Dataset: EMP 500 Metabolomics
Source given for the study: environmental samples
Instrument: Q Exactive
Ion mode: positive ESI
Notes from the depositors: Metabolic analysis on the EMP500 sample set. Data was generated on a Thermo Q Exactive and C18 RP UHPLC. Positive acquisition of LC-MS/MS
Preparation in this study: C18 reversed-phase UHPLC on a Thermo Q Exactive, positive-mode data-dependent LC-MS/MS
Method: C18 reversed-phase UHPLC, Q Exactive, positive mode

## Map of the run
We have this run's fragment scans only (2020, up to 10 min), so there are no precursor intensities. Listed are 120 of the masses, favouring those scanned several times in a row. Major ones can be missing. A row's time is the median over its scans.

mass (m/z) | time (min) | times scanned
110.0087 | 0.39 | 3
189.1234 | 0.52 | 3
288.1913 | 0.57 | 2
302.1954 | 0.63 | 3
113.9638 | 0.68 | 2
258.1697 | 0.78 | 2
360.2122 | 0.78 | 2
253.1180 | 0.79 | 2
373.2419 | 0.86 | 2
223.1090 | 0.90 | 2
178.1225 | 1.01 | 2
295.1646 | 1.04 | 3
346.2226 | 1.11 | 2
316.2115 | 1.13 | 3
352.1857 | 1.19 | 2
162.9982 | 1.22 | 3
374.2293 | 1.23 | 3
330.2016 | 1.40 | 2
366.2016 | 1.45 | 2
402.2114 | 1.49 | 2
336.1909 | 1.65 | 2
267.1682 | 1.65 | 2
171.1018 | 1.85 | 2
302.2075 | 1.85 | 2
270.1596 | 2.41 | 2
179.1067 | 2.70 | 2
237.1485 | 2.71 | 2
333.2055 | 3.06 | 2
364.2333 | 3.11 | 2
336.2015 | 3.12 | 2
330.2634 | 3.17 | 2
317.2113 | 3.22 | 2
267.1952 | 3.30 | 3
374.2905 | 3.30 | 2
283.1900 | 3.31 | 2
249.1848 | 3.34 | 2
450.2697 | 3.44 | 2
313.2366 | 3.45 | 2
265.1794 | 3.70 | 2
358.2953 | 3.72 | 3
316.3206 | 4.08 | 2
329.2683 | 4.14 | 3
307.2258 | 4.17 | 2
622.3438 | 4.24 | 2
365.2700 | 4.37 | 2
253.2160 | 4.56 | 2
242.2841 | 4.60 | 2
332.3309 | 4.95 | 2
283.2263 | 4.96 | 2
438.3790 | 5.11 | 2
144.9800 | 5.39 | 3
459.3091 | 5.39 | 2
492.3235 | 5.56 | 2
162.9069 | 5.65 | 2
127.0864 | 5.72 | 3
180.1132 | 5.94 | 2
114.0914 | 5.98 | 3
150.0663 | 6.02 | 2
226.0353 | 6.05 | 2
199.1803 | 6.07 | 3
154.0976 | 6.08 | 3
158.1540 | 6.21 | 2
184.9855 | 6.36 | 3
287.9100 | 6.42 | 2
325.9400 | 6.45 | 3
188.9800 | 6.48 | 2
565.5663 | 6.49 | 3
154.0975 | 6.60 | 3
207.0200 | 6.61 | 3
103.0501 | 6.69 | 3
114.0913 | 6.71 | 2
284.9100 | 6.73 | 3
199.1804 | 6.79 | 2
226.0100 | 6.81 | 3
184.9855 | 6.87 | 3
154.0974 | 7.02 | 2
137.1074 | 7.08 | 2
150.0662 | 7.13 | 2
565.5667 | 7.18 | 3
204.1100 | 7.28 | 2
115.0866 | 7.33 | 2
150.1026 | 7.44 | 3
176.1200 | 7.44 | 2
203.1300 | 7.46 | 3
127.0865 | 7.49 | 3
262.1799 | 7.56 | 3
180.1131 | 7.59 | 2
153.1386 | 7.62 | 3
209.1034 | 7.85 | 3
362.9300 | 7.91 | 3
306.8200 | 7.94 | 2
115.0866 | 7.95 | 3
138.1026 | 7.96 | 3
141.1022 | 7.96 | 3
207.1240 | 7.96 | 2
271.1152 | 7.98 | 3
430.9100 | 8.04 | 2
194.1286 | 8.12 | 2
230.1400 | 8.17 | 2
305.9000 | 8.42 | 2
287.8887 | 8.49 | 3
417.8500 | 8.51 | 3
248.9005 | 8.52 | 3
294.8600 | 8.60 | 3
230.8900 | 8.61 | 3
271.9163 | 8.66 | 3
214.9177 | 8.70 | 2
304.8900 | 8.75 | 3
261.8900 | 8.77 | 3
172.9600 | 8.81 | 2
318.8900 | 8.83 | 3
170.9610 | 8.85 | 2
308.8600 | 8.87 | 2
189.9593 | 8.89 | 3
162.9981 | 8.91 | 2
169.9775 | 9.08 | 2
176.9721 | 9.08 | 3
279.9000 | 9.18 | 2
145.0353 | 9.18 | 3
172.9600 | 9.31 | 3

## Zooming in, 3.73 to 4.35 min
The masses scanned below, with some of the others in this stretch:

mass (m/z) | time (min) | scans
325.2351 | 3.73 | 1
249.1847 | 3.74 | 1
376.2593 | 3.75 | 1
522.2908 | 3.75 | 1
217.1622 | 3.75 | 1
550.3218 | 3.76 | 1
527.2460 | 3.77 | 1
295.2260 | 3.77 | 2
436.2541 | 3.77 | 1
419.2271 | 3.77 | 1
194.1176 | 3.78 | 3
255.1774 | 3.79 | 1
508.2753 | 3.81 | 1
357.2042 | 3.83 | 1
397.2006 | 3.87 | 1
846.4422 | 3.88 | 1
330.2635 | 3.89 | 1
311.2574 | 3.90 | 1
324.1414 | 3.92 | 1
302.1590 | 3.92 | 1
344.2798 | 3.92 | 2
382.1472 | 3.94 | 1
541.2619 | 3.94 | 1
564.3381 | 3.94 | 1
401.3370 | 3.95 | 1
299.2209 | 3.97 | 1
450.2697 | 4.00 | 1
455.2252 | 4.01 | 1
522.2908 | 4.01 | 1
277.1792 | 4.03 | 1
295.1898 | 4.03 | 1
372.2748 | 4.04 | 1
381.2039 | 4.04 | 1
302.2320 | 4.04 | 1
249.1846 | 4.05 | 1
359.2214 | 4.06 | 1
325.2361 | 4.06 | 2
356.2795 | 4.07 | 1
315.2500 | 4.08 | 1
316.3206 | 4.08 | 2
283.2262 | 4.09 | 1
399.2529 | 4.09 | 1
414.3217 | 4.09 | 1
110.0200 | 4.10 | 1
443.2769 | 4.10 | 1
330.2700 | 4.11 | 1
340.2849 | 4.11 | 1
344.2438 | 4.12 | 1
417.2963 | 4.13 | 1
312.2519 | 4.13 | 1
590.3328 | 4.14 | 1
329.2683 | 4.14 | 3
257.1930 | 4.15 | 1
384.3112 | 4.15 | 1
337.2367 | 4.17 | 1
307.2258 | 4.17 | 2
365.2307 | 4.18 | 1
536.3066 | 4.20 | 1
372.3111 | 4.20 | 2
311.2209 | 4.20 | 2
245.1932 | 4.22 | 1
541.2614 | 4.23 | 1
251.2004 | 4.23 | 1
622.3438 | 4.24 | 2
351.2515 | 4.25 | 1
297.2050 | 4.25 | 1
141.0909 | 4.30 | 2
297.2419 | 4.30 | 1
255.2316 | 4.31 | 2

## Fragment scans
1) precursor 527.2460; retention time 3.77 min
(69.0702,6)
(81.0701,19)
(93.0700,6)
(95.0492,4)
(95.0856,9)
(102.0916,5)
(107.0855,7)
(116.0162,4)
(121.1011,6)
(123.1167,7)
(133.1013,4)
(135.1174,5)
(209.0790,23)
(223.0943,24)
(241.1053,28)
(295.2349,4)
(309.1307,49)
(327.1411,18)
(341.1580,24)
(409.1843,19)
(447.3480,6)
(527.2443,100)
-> Likely formula C24H40O11 ([M+Na]+, ion C24H40NaO11+). This scan alone may not settle the call.
Peaks: 69.0702 C5H9+ | 81.0701 C6H9+ | 93.0700 C7H9+ | 95.0492 C6H7O+ | 95.0856 C7H11+ | 107.0855 C8H11+ | 121.1011 C9H13+ | 123.1167 C9H15+ | 133.1013 C10H13+ | 135.1174 C10H15+ | 209.0790 C9H14NaO4+ | 223.0943 C10H16NaO4+ | 241.1053 C10H18NaO5+ | 309.1307 C14H22NaO6+ | 327.1411 C14H24NaO7+ | 527.2443 C24H40NaO11+ precursor

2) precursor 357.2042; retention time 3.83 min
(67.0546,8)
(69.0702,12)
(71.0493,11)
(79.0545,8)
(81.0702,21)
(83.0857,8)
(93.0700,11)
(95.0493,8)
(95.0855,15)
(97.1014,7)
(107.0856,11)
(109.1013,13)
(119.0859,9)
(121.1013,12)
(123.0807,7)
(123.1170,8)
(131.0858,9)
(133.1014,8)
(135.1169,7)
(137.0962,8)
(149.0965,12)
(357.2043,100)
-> Likely formula C20H30O4 ([M+Na]+, ion C20H30NaO4+).
Peaks: 67.0546 C5H7+ | 69.0702 C5H9+ | 71.0493 C4H7O+ | 79.0545 C6H7+ | 81.0702 C6H9+ | 83.0857 C6H11+ | 93.0700 C7H9+ | 95.0493 C6H7O+ | 95.0855 C7H11+ | 97.1014 C7H13+ | 107.0856 C8H11+ | 109.1013 C8H13+ | 119.0859 C9H11+ | 121.1013 C9H13+ | 123.0807 C8H11O+ | 123.1170 C9H15+ | 131.0858 C10H11+ | 133.1014 C10H13+ | 135.1169 C10H15+ | 137.0962 C9H13O+ | 149.0965 C10H13O+ | 357.2043 C20H30NaO4+ precursor

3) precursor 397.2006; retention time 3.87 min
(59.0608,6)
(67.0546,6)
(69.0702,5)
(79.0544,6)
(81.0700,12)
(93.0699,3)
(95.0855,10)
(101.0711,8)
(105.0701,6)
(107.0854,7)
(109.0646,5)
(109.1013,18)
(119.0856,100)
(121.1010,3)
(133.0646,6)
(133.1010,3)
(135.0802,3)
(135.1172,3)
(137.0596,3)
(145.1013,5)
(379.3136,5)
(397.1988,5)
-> Ion formula C24H29O5+; adduct and structure open.
Peaks: 67.0546 C5H7+ | 69.0702 C5H9+ | 79.0544 C6H7+ | 81.0700 C6H9+ | 95.0855 C7H11+ | 105.0701 C8H9+ | 107.0854 C8H11+ | 109.0646 C7H9O+ | 109.1013 C8H13+ | 119.0856 C9H11+ | 133.0646 C9H9O+ | 145.1013 C11H13+ | 397.1988 C24H29O5+ precursor

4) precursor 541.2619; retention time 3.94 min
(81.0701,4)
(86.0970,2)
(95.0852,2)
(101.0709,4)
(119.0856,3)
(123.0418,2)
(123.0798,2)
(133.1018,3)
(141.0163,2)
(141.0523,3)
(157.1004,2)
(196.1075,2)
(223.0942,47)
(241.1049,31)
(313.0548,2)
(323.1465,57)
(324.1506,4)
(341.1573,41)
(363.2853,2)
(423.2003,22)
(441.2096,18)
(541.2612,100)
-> Likely formula C25H42O11 ([M+Na]+, ion C25H42NaO11+). Likely class: Carboxylic acids and derivatives.
Peaks: 81.0701 C6H9+ | 95.0852 C7H11+ | 119.0856 C9H11+ | 123.0418 C5H8NaO2+ | 133.1018 C10H13+ | 141.0163 C4H6NaO4+ | 141.0523 C5H10NaO3+ | 223.0942 C10H16NaO4+ | 241.1049 C10H18NaO5+ | 323.1465 C15H24NaO6+ | 341.1573 C15H26NaO7+ | 541.2612 C25H42NaO11+ precursor

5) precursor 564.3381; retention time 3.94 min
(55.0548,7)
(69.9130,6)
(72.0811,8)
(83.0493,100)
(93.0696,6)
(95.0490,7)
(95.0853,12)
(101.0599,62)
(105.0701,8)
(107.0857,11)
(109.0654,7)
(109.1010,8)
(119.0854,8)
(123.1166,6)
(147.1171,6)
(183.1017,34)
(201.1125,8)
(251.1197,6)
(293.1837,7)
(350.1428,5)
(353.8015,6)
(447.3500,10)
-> Tentative composition C27H50NO11+.
Peaks: 55.0548 C4H7+ | 83.0493 C5H7O+ | 93.0696 C7H9+ | 95.0490 C6H7O+ | 95.0853 C7H11+ | 101.0599 C5H9O2+ | 105.0701 C8H9+ | 107.0857 C8H11+ | 109.0654 C7H9O+ | 109.1010 C8H13+ | 119.0854 C9H11+ | 123.1166 C9H15+ | 147.1171 C11H15+ | 183.1017 C10H15O3+ | 201.1125 C10H17O4+ | 350.1428 C14H24NO9+

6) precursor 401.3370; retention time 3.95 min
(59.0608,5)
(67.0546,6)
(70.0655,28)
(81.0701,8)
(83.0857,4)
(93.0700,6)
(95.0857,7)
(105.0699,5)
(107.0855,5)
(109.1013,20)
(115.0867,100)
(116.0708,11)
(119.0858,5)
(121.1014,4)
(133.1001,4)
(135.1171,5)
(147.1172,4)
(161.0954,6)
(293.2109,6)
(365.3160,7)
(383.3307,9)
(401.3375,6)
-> Level 3: related to FA 17:1 amide of ornithine, with +H2O (+18.0106 Da). (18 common, 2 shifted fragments) That gives C22H45N2O4+. The formula is firmer than the structure.
Peaks: 67.0546 C5H7+ | 70.0655 C4H8N+ | 81.0701 C6H9+ | 83.0857 C6H11+ | 93.0700 C7H9+ | 95.0857 C7H11+ | 107.0855 C8H11+ | 109.1013 C8H13+ | 115.0867 C5H11N2O+ | 116.0708 C5H10NO2+ | 119.0858 C9H11+ | 121.1014 C9H13+ | 135.1171 C10H15+ | 365.3160 C22H41N2O2+ | 401.3375 C22H45N2O4+ precursor

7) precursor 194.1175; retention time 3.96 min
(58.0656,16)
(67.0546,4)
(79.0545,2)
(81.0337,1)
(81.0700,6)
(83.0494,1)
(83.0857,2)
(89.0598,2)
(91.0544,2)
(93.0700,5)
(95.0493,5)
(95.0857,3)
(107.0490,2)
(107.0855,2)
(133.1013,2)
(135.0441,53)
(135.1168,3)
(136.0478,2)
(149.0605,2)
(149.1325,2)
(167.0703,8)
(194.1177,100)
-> Ion formula C11H16NO2+; adduct and structure open.
Peaks: 58.0656 C3H8N+ | 67.0546 C5H7+ | 81.0700 C6H9+ | 93.0700 C7H9+ | 95.0493 C6H7O+ | 95.0857 C7H11+ | 107.0490 C7H7O+ | 135.0441 C8H7O2+ | 135.1168 C10H15+ | 149.0605 C9H9O2+ | 194.1177 C11H16NO2+ precursor

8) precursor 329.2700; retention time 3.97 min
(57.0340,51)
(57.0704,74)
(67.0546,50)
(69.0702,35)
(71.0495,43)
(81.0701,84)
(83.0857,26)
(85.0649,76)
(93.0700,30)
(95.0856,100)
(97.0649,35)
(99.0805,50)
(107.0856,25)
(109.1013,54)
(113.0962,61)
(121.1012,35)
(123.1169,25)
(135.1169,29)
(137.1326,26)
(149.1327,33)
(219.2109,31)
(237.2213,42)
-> Ion formula C19H37O4+; adduct and structure open. Likely class: Glycerolipids.
Peaks: 57.0340 C3H5O+ | 57.0704 C4H9+ | 67.0546 C5H7+ | 69.0702 C5H9+ | 71.0495 C4H7O+ | 81.0701 C6H9+ | 83.0857 C6H11+ | 85.0649 C5H9O+ | 93.0700 C7H9+ | 95.0856 C7H11+ | 97.0649 C6H9O+ | 99.0805 C6H11O+ | 107.0856 C8H11+ | 109.1013 C8H13+ | 113.0962 C7H13O+ | 121.1012 C9H13+ | 123.1169 C9H15+ | 135.1169 C10H15+ | 137.1326 C10H17+ | 149.1327 C11H17+ | 219.2109 C16H27+ | 237.2213 C16H29O+

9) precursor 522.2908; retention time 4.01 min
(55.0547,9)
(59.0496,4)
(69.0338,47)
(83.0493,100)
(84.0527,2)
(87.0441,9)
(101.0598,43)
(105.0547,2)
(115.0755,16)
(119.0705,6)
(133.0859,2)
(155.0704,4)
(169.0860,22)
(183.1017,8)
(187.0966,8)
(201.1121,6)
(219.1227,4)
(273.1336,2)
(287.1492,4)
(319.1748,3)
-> Likely formula C24H40O11 ([M+NH4]+, ion C24H44NO11+). Likely class: Carboxylic acids and derivatives.
Peaks: 55.0547 C4H7+ | 59.0496 C3H7O+ | 69.0338 C4H5O+ | 83.0493 C5H7O+ | 87.0441 C4H7O2+ | 101.0598 C5H9O2+ | 115.0755 C6H11O2+ | 119.0705 C5H11O3+ | 155.0704 C8H11O3+ | 169.0860 C9H13O3+ | 183.1017 C10H15O3+ | 187.0966 C9H15O4+ | 201.1121 C10H17O4+

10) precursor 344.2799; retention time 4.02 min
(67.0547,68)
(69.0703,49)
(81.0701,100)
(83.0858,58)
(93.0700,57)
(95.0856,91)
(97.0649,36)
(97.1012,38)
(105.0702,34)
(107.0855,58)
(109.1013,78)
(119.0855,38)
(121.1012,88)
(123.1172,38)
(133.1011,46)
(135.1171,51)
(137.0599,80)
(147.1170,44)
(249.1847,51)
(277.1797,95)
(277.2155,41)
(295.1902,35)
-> Likely formula C19H34O4 ([M+NH4]+, ion C19H38NO4+).
Peaks: 67.0547 C5H7+ | 69.0703 C5H9+ | 81.0701 C6H9+ | 83.0858 C6H11+ | 93.0700 C7H9+ | 95.0856 C7H11+ | 97.0649 C6H9O+ | 97.1012 C7H13+ | 105.0702 C8H9+ | 107.0855 C8H11+ | 109.1013 C8H13+ | 119.0855 C9H11+ | 121.1012 C9H13+ | 123.1172 C9H15+ | 133.1011 C10H13+ | 135.1171 C10H15+ | 137.0599 C8H9O2+ | 147.1170 C11H15+ | 249.1847 C16H25O2+ | 277.2155 C18H29O2+

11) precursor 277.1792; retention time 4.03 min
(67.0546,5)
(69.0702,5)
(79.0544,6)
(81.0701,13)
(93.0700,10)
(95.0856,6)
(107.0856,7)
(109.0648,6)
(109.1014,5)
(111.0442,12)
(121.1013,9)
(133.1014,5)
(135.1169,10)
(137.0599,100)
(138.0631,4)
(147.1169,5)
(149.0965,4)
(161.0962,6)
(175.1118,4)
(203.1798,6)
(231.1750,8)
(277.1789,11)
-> Ion formula C17H25O3+; adduct and structure open.
Peaks: 67.0546 C5H7+ | 69.0702 C5H9+ | 79.0544 C6H7+ | 81.0701 C6H9+ | 93.0700 C7H9+ | 95.0856 C7H11+ | 107.0856 C8H11+ | 109.0648 C7H9O+ | 109.1014 C8H13+ | 111.0442 C6H7O2+ | 121.1013 C9H13+ | 133.1014 C10H13+ | 135.1169 C10H15+ | 137.0599 C8H9O2+ | 147.1169 C11H15+ | 161.0962 C11H13O+ | 175.1118 C12H15O+ | 203.1798 C15H23+ | 231.1750 C16H23O+ | 277.1789 C17H25O3+ precursor

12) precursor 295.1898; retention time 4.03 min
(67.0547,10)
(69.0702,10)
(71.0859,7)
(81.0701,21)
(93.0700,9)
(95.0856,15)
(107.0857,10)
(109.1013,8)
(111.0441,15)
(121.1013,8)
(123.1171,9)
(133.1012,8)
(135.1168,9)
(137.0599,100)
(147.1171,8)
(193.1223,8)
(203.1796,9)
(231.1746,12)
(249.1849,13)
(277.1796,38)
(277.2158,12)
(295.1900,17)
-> Ion formula C17H27O4+; adduct and structure open.
Peaks: 67.0547 C5H7+ | 69.0702 C5H9+ | 71.0859 C5H11+ | 81.0701 C6H9+ | 93.0700 C7H9+ | 95.0856 C7H11+ | 107.0857 C8H11+ | 109.1013 C8H13+ | 111.0441 C6H7O2+ | 121.1013 C9H13+ | 123.1171 C9H15+ | 133.1012 C10H13+ | 135.1168 C10H15+ | 137.0599 C8H9O2+ | 147.1171 C11H15+ | 193.1223 C12H17O2+ | 203.1796 C15H23+ | 231.1746 C16H23O+ | 249.1849 C16H25O2+ | 277.1796 C17H25O3+ | 295.1900 C17H27O4+ precursor

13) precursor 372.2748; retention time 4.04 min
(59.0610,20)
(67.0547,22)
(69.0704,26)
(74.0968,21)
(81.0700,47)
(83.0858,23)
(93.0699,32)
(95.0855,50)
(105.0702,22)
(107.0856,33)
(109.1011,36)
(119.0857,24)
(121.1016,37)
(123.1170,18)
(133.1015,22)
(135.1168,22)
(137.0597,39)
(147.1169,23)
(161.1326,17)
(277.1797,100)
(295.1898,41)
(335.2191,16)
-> Ion formula C20H38NO5+; adduct and structure open.
Peaks: 67.0547 C5H7+ | 69.0704 C5H9+ | 81.0700 C6H9+ | 83.0858 C6H11+ | 93.0699 C7H9+ | 95.0855 C7H11+ | 105.0702 C8H9+ | 107.0856 C8H11+ | 109.1011 C8H13+ | 119.0857 C9H11+ | 121.1016 C9H13+ | 123.1170 C9H15+ | 133.1015 C10H13+ | 135.1168 C10H15+ | 137.0597 C8H9O2+ | 147.1169 C11H15+ | 161.1326 C12H17+ | 277.1797 C17H25O3+ | 295.1898 C17H27O4+

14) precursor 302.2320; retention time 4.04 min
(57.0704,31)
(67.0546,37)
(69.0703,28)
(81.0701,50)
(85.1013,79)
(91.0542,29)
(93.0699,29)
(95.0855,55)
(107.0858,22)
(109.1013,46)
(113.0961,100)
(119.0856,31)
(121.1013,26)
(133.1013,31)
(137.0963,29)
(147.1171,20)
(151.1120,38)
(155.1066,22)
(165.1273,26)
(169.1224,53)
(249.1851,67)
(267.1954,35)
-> Likely formula C16H28O4 ([M+NH4]+, ion C16H32NO4+).
Peaks: 57.0704 C4H9+ | 67.0546 C5H7+ | 69.0703 C5H9+ | 81.0701 C6H9+ | 85.1013 C6H13+ | 91.0542 C7H7+ | 93.0699 C7H9+ | 95.0855 C7H11+ | 107.0858 C8H11+ | 109.1013 C8H13+ | 113.0961 C7H13O+ | 119.0856 C9H11+ | 121.1013 C9H13+ | 133.1013 C10H13+ | 137.0963 C9H13O+ | 147.1171 C11H15+ | 151.1120 C10H15O+ | 155.1066 C9H15O2+ | 165.1273 C11H17O+ | 169.1224 C10H17O2+ | 249.1851 C16H25O2+ | 267.1954 C16H27O3+

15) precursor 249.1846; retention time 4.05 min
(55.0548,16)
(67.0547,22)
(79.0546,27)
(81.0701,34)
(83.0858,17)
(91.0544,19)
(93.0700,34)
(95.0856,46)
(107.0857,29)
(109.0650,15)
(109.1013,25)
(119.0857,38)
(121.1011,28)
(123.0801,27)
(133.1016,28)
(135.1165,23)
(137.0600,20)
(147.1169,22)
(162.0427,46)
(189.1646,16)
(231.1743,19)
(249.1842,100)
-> Elutes with scan 14, and together they fit one molecule, C16H28O4, as [M+NH4]+ there and [M+H-2H2O]+ here. That would make the ion C16H25O2+.
Peaks: 55.0548 C4H7+ | 67.0547 C5H7+ | 79.0546 C6H7+ | 81.0701 C6H9+ | 83.0858 C6H11+ | 91.0544 C7H7+ | 93.0700 C7H9+ | 95.0856 C7H11+ | 107.0857 C8H11+ | 109.0650 C7H9O+ | 109.1013 C8H13+ | 119.0857 C9H11+ | 121.1011 C9H13+ | 123.0801 C8H11O+ | 133.1016 C10H13+ | 135.1165 C10H15+ | 137.0600 C8H9O2+ | 147.1169 C11H15+ | 189.1646 C14H21+ | 231.1743 C16H23O+ | 249.1842 C16H25O2+ precursor

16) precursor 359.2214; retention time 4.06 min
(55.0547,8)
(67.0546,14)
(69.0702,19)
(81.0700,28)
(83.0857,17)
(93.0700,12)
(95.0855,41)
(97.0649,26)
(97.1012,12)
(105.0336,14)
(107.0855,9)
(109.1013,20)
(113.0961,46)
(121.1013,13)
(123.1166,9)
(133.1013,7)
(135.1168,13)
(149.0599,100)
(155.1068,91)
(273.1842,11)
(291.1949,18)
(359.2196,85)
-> Ion formula C22H31O4+; adduct and structure open.
Peaks: 55.0547 C4H7+ | 67.0546 C5H7+ | 69.0702 C5H9+ | 81.0700 C6H9+ | 83.0857 C6H11+ | 93.0700 C7H9+ | 95.0855 C7H11+ | 97.0649 C6H9O+ | 97.1012 C7H13+ | 105.0336 C7H5O+ | 107.0855 C8H11+ | 109.1013 C8H13+ | 113.0961 C7H13O+ | 121.1013 C9H13+ | 123.1166 C9H15+ | 133.1013 C10H13+ | 135.1168 C10H15+ | 149.0599 C9H9O2+ | 155.1068 C9H15O2+ | 273.1842 C18H25O2+ | 291.1949 C18H27O3+ | 359.2196 C22H31O4+ precursor

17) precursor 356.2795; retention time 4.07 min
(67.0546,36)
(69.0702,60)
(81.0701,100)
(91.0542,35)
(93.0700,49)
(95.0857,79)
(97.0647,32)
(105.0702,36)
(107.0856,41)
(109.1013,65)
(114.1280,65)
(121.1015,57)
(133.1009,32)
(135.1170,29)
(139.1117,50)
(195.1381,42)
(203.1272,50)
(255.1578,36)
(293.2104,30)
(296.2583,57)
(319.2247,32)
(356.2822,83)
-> Likely formula C20H37NO4 ([M+H]+, ion C20H38NO4+).
Peaks: 67.0546 C5H7+ | 69.0702 C5H9+ | 81.0701 C6H9+ | 91.0542 C7H7+ | 93.0700 C7H9+ | 95.0857 C7H11+ | 97.0647 C6H9O+ | 105.0702 C8H9+ | 107.0856 C8H11+ | 109.1013 C8H13+ | 114.1280 C7H16N+ | 121.1015 C9H13+ | 133.1009 C10H13+ | 135.1170 C10H15+ | 139.1117 C9H15O+ | 195.1381 C12H19O2+ | 203.1272 C10H19O4+ | 255.1578 C14H23O4+ | 293.2104 C18H29O3+ | 296.2583 C18H34NO2+ | 356.2822 C20H38NO4+ precursor

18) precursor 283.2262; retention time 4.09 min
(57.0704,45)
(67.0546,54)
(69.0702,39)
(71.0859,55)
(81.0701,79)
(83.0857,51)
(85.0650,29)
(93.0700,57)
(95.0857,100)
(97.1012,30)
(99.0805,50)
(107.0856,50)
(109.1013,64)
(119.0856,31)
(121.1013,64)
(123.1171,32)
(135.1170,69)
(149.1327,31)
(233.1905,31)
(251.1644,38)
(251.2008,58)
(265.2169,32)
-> Ion formula C17H31O3+; adduct and structure open.
Peaks: 57.0704 C4H9+ | 67.0546 C5H7+ | 69.0702 C5H9+ | 71.0859 C5H11+ | 81.0701 C6H9+ | 83.0857 C6H11+ | 85.0650 C5H9O+ | 93.0700 C7H9+ | 95.0857 C7H11+ | 97.1012 C7H13+ | 99.0805 C6H11O+ | 107.0856 C8H11+ | 109.1013 C8H13+ | 119.0856 C9H11+ | 121.1013 C9H13+ | 123.1171 C9H15+ | 135.1170 C10H15+ | 149.1327 C11H17+ | 233.1905 C16H25O+ | 251.2008 C16H27O2+ | 265.2169 C17H29O2+

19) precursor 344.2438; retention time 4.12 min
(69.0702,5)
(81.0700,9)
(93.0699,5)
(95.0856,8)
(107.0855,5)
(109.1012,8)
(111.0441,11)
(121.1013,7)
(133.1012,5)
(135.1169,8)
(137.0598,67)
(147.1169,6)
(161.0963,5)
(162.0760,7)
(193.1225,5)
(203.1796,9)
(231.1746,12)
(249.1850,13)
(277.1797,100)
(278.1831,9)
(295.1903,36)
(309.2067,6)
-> Likely formula C18H30O5 ([M+NH4]+, ion C18H34NO5+).
Peaks: 69.0702 C5H9+ | 81.0700 C6H9+ | 93.0699 C7H9+ | 95.0856 C7H11+ | 107.0855 C8H11+ | 109.1012 C8H13+ | 111.0441 C6H7O2+ | 121.1013 C9H13+ | 133.1012 C10H13+ | 135.1169 C10H15+ | 137.0598 C8H9O2+ | 147.1169 C11H15+ | 161.0963 C11H13O+ | 162.0760 C6H12NO4+ | 203.1796 C15H23+ | 231.1746 C16H23O+ | 249.1850 C16H25O2+ | 277.1797 C17H25O3+ | 295.1903 C17H27O4+ | 309.2067 C18H29O4+
Chance of each structure for C18H30O5 [M+NH4]+: 11-(2-methoxy-3,4-dimethyl-5-oxofuran-2-yl)undecanoic acid, COC1(CCCCCCCCCCC(=O)O)OC(=O)C(C)=C1C, p=21% | COC(=O)CCCCCCCCCCC1(O)OC(=O)C(C)=C1C, p=5% | methyl 13-oxo-13-(2-oxooxolan-3-yl)tridecanoate, COC(=O)CCCCCCCCCCCC(=O)C1CCOC1=O, p=4% | other, p=70%

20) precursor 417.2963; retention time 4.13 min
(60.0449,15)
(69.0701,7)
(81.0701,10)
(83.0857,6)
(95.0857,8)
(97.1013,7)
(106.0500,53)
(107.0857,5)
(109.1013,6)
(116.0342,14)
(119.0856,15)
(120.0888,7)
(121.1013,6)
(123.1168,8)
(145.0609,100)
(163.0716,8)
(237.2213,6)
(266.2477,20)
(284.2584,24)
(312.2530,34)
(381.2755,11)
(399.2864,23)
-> Likely formula C21H40N2O6 ([M+H]+, ion C21H41N2O6+). Likely class: Carboxylic acids and derivatives.
Peaks: 60.0449 C2H6NO+ | 69.0701 C5H9+ | 81.0701 C6H9+ | 83.0857 C6H11+ | 95.0857 C7H11+ | 97.1013 C7H13+ | 106.0500 C3H8NO3+ | 107.0857 C8H11+ | 109.1013 C8H13+ | 116.0342 C4H6NO3+ | 119.0856 C9H11+ | 121.1013 C9H13+ | 123.1168 C9H15+ | 145.0609 C5H9N2O3+ | 163.0716 C5H11N2O4+ | 237.2213 C16H29O+ | 266.2477 C17H32NO+ | 284.2584 C17H34NO2+ | 312.2530 C18H34NO3+ | 381.2755 C21H37N2O4+ | 399.2864 C21H39N2O5+
Chance of each structure for C21H40N2O6 [M+H]+: CCCCCCCCCCCCCC(O)CC(=O)NCC(=O)NC(CO)C(=O)O (in silico), p=15% | CC(C)CCCCCCCCCCC(O)CC(=O)NCC(=O)NC(CO)C(=O)O (in silico), p=6% | other, p=79%

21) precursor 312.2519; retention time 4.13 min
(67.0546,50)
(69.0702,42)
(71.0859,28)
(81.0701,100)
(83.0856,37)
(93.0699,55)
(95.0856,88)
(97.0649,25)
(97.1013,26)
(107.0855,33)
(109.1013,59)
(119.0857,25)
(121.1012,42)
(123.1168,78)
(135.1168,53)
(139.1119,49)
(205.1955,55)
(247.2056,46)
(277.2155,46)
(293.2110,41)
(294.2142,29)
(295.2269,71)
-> Ion formula C18H34NO3+; adduct and structure open.
Peaks: 67.0546 C5H7+ | 69.0702 C5H9+ | 71.0859 C5H11+ | 81.0701 C6H9+ | 83.0856 C6H11+ | 93.0699 C7H9+ | 95.0856 C7H11+ | 97.0649 C6H9O+ | 97.1013 C7H13+ | 107.0855 C8H11+ | 109.1013 C8H13+ | 119.0857 C9H11+ | 121.1012 C9H13+ | 123.1168 C9H15+ | 135.1168 C10H15+ | 139.1119 C9H15O+ | 205.1955 C15H25+ | 247.2056 C17H27O+ | 277.2155 C18H29O2+ | 295.2269 C18H31O3+

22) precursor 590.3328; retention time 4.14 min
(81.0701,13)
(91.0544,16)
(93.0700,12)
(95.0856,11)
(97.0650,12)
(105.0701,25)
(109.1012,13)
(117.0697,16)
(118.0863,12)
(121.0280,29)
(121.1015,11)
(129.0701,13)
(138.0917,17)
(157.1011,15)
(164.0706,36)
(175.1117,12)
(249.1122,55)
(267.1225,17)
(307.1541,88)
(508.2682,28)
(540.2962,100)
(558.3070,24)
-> Losses from the precursor: CH4O to 558.3070. Fragments with one fitting formula: 157.1011 C12H13+, 138.0917 C8H12NO+, 129.0701 C10H9+, 121.1015 C9H13+, 118.0863 C5H12NO2+, 117.0697 C9H9+, 109.1012 C8H13+, 105.0701 C8H9+, 95.0856 C7H11+, 93.0700 C7H9+, 91.0544 C7H7+, 81.0701 C6H9+. Ranked ion formulas (unconfirmed): C32H48NO9+, score 0.30. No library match.

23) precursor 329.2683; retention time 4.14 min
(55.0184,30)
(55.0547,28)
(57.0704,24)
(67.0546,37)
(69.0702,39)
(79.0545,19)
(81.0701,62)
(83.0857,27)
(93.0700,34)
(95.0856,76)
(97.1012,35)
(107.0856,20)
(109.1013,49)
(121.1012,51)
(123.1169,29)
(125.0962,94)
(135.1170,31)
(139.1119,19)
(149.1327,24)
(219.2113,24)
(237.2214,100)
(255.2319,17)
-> Likely formula C19H36O4 ([M+H]+, ion C19H37O4+). Likely class: Glycerolipids.
Peaks: 55.0184 C3H3O+ | 55.0547 C4H7+ | 57.0704 C4H9+ | 67.0546 C5H7+ | 69.0702 C5H9+ | 79.0545 C6H7+ | 81.0701 C6H9+ | 83.0857 C6H11+ | 93.0700 C7H9+ | 95.0856 C7H11+ | 97.1012 C7H13+ | 107.0856 C8H11+ | 109.1013 C8H13+ | 121.1012 C9H13+ | 123.1169 C9H15+ | 125.0962 C8H13O+ | 135.1170 C10H15+ | 139.1119 C9H15O+ | 149.1327 C11H17+ | 219.2113 C16H27+ | 237.2214 C16H29O+ | 255.2319 C16H31O2+

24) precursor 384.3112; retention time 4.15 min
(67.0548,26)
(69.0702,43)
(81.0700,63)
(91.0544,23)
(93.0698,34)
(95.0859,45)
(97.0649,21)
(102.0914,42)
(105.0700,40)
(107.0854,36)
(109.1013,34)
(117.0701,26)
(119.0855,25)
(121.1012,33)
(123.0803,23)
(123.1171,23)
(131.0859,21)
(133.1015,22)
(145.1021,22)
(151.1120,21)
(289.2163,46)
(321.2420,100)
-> Ion formula C22H42NO4+; adduct and structure open.
Peaks: 67.0548 C5H7+ | 69.0702 C5H9+ | 81.0700 C6H9+ | 91.0544 C7H7+ | 93.0698 C7H9+ | 95.0859 C7H11+ | 97.0649 C6H9O+ | 105.0700 C8H9+ | 107.0854 C8H11+ | 109.1013 C8H13+ | 117.0701 C9H9+ | 119.0855 C9H11+ | 121.1012 C9H13+ | 123.0803 C8H11O+ | 123.1171 C9H15+ | 131.0859 C10H11+ | 133.1015 C10H13+ | 145.1021 C11H13+ | 151.1120 C10H15O+ | 289.2163 C19H29O2+ | 321.2420 C20H33O3+

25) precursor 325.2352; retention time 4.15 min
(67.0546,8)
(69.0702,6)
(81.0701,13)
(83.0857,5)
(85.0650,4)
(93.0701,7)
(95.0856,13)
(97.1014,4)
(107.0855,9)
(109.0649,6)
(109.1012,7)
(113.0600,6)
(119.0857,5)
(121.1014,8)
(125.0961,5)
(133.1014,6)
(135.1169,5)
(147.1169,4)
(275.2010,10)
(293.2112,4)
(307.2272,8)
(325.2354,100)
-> Ion formula C19H33O4+; adduct and structure open.
Peaks: 67.0546 C5H7+ | 69.0702 C5H9+ | 81.0701 C6H9+ | 83.0857 C6H11+ | 85.0650 C5H9O+ | 93.0701 C7H9+ | 95.0856 C7H11+ | 97.1014 C7H13+ | 107.0855 C8H11+ | 109.0649 C7H9O+ | 109.1012 C8H13+ | 113.0600 C6H9O2+ | 119.0857 C9H11+ | 121.1014 C9H13+ | 125.0961 C8H13O+ | 133.1014 C10H13+ | 135.1169 C10H15+ | 147.1169 C11H15+ | 275.2010 C18H27O2+ | 293.2112 C18H29O3+ | 307.2272 C19H31O3+ | 325.2354 C19H33O4+ precursor

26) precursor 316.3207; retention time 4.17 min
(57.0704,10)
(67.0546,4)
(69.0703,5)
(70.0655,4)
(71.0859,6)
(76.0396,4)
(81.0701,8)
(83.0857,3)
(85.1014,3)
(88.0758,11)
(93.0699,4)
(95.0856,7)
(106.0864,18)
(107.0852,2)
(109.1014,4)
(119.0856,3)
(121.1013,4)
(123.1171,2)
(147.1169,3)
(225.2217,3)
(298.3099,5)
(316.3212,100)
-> Tentative composition C19H42NO2+.
Peaks: 57.0704 C4H9+ | 67.0546 C5H7+ | 69.0703 C5H9+ | 70.0655 C4H8N+ | 71.0859 C5H11+ | 76.0396 C2H6NO2+ | 81.0701 C6H9+ | 83.0857 C6H11+ | 85.1014 C6H13+ | 88.0758 C4H10NO+ | 93.0699 C7H9+ | 95.0856 C7H11+ | 106.0864 C4H12NO2+ | 107.0852 C8H11+ | 109.1014 C8H13+ | 121.1013 C9H13+ | 123.1171 C9H15+ | 298.3099 C19H40NO+ | 316.3212 C19H42NO2+ precursor
Chance of each structure: FA 19:0, CCCCCCCCCCCCCCCCCCC(=O)O as [M+NH4]+, p=17% | Methyl stearate, CCCCCCCCCCCCCCCCCC(=O)OC as [M+NH4]+, p=9% | 2-[2-hydroxyethyl(pentadecyl)amino]ethanol, CCCCCCCCCCCCCCCN(CCO)CCO as [M+H]+, p=4% | other, p=70%

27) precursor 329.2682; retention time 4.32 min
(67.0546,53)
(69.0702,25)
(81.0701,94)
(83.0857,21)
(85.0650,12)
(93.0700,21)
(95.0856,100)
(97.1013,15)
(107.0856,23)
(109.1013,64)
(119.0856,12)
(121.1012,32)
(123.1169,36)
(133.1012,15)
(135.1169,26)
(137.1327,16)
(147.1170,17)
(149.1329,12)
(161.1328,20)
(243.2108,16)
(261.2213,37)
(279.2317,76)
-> Likely formula C19H36O4 ([M+H]+, ion C19H37O4+).
Peaks: 67.0546 C5H7+ | 69.0702 C5H9+ | 81.0701 C6H9+ | 83.0857 C6H11+ | 85.0650 C5H9O+ | 93.0700 C7H9+ | 95.0856 C7H11+ | 97.1013 C7H13+ | 107.0856 C8H11+ | 109.1013 C8H13+ | 119.0856 C9H11+ | 121.1012 C9H13+ | 123.1169 C9H15+ | 133.1012 C10H13+ | 135.1169 C10H15+ | 137.1327 C10H17+ | 147.1170 C11H15+ | 149.1329 C11H17+ | 161.1328 C12H17+ | 243.2108 C18H27+ | 261.2213 C18H29O+ | 279.2317 C18H31O2+

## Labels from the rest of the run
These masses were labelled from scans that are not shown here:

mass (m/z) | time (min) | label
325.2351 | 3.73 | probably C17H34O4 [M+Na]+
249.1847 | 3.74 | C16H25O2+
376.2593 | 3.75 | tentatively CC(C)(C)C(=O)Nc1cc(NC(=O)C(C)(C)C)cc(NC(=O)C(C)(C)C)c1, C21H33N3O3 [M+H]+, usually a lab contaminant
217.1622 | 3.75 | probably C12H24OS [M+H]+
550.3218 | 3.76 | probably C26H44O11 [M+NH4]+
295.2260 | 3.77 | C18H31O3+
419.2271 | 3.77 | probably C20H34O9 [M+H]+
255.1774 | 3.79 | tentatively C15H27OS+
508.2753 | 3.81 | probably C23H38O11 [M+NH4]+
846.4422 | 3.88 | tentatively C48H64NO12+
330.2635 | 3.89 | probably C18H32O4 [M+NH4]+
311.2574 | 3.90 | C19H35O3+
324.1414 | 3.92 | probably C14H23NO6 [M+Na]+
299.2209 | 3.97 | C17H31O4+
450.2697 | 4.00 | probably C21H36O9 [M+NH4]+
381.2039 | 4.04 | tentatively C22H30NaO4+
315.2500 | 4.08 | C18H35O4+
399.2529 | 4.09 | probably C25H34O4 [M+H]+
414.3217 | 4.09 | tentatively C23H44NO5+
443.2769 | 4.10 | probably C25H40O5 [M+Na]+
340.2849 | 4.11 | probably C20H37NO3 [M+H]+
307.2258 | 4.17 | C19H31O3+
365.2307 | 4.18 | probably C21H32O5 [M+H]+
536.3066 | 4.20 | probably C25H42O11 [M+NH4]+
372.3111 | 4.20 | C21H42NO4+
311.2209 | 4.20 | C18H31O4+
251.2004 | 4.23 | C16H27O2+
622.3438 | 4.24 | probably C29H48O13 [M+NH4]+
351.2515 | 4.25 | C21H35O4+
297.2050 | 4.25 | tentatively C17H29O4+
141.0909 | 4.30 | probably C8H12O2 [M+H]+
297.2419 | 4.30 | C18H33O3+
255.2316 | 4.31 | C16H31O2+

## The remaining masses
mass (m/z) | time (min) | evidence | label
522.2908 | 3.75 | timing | probably [M+NH4]+ of the molecule that gives 527.2460 (C24H40O11)
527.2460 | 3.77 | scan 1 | probably C24H40O11 [M+Na]+
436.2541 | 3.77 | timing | probably [M+NH4]+ of the molecule that gives 419.2271 (C20H34O9)
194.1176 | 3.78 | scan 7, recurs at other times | C11H16NO2+ (perhaps background, or a peak's tail)
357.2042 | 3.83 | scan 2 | probably C20H30O4 [M+Na]+
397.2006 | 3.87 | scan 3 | C24H29O5+
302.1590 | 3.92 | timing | probably [M+H]+ of the molecule that gives 324.1414 (C14H23NO6)
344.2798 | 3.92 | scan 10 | probably C19H34O4 [M+NH4]+
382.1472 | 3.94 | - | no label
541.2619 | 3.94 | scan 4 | probably C25H42O11 [M+Na]+
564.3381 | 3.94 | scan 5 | tentatively C27H50NO11+
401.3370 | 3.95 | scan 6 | C22H45N2O4+
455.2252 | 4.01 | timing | probably [M+Na]+ of the molecule that gives 450.2697 (C21H36O9)
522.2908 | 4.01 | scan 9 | probably C24H40O11 [M+NH4]+
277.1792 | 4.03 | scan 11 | C17H25O3+
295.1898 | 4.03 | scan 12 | C17H27O4+
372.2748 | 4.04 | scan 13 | C20H38NO5+
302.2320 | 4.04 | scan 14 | probably C16H28O4 [M+NH4]+
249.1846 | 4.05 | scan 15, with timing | probably [M+H-2H2O]+ of the molecule that gives 302.2320 (C16H28O4)
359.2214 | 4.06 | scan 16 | C22H31O4+
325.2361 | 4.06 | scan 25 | C19H33O4+
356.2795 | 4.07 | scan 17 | probably C20H37NO4 [M+H]+
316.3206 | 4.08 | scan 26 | tentatively C19H42NO2+
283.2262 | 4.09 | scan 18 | C17H31O3+
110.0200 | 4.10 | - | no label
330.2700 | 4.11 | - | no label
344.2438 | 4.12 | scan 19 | probably C18H30O5 [M+NH4]+
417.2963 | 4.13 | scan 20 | probably C21H40N2O6 [M+H]+
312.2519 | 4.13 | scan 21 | C18H34NO3+
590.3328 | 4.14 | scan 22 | no label
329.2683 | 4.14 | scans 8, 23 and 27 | probably C19H36O4 [M+H]+
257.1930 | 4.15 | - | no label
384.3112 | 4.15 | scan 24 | C22H42NO4+
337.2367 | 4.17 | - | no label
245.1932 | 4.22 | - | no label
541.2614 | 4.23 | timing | probably [M+Na]+ of the molecule that gives 536.3066 (C25H42O11)

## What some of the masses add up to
- At 3.77 min, 2 masses probably come from one molecule, C24H40O11: 527.2460 [M+Na]+ and 522.2908 [M+NH4]+.
- At 3.77 min, 2 masses probably come from one molecule, C20H34O9: 419.2271 [M+H]+ and 436.2541 [M+NH4]+.
- At 3.92 min, 2 masses probably come from one molecule, C14H23NO6: 324.1414 [M+Na]+ and 302.1590 [M+H]+.
- At 4.00 min, 2 masses probably come from one molecule, C21H36O9: 450.2697 [M+NH4]+ and 455.2252 [M+Na]+.
- At 4.04 min, 2 masses probably come from one molecule, C16H28O4: 302.2320 [M+NH4]+ and 249.1846 [M+H-2H2O]+.
- At 4.20 min, 2 masses probably come from one molecule, C25H42O11: 536.3066 [M+NH4]+ and 541.2614 [M+Na]+.